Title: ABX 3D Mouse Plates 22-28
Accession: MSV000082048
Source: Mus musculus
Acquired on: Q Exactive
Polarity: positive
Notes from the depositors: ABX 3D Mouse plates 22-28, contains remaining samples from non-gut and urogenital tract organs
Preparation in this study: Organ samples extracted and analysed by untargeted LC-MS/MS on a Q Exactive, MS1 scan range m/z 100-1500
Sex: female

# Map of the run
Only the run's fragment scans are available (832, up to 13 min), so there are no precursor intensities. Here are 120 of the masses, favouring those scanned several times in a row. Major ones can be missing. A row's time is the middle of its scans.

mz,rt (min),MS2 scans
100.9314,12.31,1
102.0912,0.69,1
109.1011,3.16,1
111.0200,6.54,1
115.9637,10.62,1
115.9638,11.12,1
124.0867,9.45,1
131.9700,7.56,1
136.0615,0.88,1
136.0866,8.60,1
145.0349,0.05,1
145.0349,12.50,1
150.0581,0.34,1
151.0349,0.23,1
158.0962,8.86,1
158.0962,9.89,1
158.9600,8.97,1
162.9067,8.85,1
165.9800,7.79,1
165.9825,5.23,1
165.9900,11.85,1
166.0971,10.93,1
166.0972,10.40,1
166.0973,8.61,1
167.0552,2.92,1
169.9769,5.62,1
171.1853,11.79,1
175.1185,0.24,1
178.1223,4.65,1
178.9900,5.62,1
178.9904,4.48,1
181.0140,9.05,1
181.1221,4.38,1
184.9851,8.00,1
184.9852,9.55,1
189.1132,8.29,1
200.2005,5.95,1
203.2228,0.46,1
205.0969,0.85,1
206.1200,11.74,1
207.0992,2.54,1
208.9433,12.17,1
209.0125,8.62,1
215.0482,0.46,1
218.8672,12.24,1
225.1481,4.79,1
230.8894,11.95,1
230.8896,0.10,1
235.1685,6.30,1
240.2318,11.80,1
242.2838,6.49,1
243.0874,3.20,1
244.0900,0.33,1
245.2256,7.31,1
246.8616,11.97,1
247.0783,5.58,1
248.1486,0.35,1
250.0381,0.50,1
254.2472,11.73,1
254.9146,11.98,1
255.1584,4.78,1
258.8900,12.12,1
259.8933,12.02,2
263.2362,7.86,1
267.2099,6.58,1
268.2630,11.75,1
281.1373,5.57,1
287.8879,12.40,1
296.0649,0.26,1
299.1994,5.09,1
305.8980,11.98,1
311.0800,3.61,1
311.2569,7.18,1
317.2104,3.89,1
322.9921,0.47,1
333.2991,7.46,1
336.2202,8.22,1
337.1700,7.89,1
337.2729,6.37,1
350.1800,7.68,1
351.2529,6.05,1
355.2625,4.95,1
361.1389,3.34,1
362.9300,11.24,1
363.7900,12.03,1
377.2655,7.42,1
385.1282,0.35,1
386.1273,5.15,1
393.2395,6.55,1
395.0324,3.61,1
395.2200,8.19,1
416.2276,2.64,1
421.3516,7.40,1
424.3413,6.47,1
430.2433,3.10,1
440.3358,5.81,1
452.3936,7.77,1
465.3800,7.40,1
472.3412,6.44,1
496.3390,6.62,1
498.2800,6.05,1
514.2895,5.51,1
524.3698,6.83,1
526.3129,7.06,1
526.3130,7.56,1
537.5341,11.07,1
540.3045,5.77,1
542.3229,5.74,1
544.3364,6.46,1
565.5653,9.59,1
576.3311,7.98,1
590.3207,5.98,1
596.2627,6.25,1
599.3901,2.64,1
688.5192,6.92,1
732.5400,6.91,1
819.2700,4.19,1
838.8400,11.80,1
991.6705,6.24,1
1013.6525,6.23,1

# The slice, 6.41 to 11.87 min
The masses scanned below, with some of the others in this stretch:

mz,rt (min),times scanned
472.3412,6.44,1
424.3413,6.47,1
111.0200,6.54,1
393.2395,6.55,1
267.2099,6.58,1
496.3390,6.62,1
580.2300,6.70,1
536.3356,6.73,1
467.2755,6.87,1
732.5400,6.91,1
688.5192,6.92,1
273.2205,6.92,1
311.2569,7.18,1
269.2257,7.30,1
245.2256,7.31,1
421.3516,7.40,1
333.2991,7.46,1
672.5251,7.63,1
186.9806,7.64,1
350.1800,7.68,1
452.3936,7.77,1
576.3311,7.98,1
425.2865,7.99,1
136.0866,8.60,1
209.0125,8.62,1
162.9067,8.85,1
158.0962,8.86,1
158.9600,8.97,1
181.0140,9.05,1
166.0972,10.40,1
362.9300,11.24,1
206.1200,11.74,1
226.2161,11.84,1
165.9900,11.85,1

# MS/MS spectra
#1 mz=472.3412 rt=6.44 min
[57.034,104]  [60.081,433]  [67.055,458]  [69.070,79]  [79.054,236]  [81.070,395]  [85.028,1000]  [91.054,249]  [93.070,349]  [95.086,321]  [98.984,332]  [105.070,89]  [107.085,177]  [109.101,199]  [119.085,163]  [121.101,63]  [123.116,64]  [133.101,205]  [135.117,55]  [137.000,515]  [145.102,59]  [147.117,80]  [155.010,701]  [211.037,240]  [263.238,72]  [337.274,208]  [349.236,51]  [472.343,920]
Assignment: Tentative composition C29H46NO4+.
Peak formulas, by exact mass:
57.034 C3H5O+
60.081 C3H10N+
67.055 C5H7+
69.070 C5H9+
79.054 C6H7+
81.070 C6H9+
85.028 C4H5O2+
91.054 C7H7+
93.070 C7H9+
95.086 C7H11+
105.070 C8H9+
107.085 C8H11+
109.101 C8H13+
119.085 C9H11+
121.101 C9H13+
123.116 C9H15+
133.101 C10H13+
135.117 C10H15+
145.102 C11H13+
147.117 C11H15+
337.274 C21H37O3+
349.236 C21H33O4+
472.343 precursor

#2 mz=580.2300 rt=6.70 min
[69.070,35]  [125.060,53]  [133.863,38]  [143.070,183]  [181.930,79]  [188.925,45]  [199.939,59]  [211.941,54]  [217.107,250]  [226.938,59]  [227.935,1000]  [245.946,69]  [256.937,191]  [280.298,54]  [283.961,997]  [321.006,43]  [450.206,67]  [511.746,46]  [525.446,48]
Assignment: By mass alone: 143.070 C7H11O3+, 125.060 C7H9O2+. No confident formula. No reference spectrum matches.

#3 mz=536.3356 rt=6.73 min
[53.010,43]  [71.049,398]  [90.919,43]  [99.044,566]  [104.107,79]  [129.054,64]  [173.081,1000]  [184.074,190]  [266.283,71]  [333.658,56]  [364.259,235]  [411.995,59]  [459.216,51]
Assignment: By mass alone: 173.081 C8H13O4+, 129.054 C6H9O3+, 104.107 C5H14NO+, 99.044 C5H7O2+, 71.049 C4H7O+. No confident formula. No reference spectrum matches.

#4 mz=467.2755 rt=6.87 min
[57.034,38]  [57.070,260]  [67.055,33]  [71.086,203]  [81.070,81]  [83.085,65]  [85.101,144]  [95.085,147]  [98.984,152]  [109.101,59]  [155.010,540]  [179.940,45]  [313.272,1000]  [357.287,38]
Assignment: Tentative composition C22H44O8P+.
Peak formulas, by exact mass:
57.070 C4H9+
71.086 C5H11+
81.070 C6H9+
83.085 C6H11+
85.101 C6H13+
95.085 C7H11+
98.984 H4O4P+
109.101 C8H13+
155.010 C3H8O5P+
313.272 C19H37O3+

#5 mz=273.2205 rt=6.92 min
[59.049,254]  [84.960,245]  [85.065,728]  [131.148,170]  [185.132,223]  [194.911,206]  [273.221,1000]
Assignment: Tentative composition C19H29O+.
Peak formulas, by exact mass:
59.049 C3H7O+
85.065 C5H9O+
185.132 C14H17+ loss of C5H12O
273.221 precursor

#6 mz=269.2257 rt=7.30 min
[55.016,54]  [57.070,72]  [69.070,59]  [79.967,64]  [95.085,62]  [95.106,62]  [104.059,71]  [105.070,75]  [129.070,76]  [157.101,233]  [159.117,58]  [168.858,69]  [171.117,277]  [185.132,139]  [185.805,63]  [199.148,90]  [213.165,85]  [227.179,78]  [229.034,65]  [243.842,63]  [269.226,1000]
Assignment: Tentative composition C20H29+.
Peak formulas, by exact mass:
57.070 C4H9+
69.070 C5H9+
95.085 C7H11+
105.070 C8H9+
129.070 C10H9+
157.101 C12H13+
159.117 C12H15+
171.117 C13H15+ loss of C7H14
185.132 C14H17+ loss of C6H12
199.148 C15H19+ loss of C5H10
227.179 C17H23+ loss of C3H6
269.226 precursor

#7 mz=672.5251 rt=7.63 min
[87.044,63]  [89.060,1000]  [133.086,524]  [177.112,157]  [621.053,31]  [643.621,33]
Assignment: Likely formula C34H70O11 ([M+NH4]+, ion C34H74NO11+).
Peak formulas, by exact mass:
87.044 C4H7O2+
89.060 C4H9O2+
133.086 C6H13O3+
177.112 C8H17O4+
Possible structures for C34H70O11 [M+NH4]+ (probability):
28% CCCCCCCCCCCCCCOCCOCCOCCOCCOCCOCCOCCOCCOCCOCCO
5% CCCCCCCCCCCCC(C)OCCOCCOCCOCCOCCOCCOCCOCCOCCOCCO (in silico)
67% something else

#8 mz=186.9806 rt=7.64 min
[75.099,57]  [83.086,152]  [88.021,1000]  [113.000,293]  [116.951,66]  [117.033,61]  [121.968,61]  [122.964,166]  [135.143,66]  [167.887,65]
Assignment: Reads as inorganic or metal-containing ion. A better scan would help confirm this.

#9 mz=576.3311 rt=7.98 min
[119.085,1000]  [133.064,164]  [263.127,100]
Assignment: Candidate ion formulas, none certain: C35H46NO6+ 0.76. Assuming C35H46NO6+: assigned ions: 263.127 C15H19O4+, 133.064 C9H9O+, 119.085 C9H11+. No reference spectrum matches.

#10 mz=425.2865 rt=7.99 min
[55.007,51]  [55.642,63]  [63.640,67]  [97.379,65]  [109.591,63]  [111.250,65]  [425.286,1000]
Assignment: Tentative composition C22H42NaO6+. This ion alone may not settle the call.

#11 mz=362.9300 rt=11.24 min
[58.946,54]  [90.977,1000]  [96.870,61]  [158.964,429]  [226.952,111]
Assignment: Reads as salt cluster ion.

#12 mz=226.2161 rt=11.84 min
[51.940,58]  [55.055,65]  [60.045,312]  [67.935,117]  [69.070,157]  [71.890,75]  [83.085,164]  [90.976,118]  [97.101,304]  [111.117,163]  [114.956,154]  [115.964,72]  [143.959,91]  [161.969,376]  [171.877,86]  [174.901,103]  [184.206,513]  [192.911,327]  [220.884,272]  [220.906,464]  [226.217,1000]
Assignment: Tentative composition C14H28NO+.

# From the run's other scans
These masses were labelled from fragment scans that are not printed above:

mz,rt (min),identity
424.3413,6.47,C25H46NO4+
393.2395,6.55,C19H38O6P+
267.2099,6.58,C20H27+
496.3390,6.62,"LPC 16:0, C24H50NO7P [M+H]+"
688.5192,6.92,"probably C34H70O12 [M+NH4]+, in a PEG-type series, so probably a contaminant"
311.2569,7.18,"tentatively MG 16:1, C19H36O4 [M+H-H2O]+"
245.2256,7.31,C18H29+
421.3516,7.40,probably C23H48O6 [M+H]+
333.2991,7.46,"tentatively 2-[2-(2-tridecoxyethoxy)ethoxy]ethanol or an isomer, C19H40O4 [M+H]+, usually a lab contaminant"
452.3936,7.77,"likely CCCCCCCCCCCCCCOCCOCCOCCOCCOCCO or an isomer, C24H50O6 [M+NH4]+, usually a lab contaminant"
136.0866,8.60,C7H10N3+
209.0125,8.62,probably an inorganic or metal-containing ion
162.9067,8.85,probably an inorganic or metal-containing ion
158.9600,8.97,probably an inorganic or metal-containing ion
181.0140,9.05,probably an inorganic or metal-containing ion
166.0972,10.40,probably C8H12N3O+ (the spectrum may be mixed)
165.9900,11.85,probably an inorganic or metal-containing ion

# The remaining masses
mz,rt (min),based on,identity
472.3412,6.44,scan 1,tentatively C29H46NO4+
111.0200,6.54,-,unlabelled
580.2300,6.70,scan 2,unlabelled
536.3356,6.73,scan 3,unlabelled
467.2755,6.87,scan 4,tentatively C22H44O8P+
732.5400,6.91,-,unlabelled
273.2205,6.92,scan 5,tentatively C19H29O+
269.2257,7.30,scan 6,tentatively C20H29+
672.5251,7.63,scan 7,"probably C34H70O11 [M+NH4]+, in a PEG-type series, so probably a contaminant"
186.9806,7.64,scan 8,probably an inorganic or metal-containing ion
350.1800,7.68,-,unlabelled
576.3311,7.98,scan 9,unlabelled
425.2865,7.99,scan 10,tentatively C22H42NaO6+
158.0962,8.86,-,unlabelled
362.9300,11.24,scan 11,probably a salt cluster ion
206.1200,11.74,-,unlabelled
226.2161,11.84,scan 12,tentatively C14H28NO+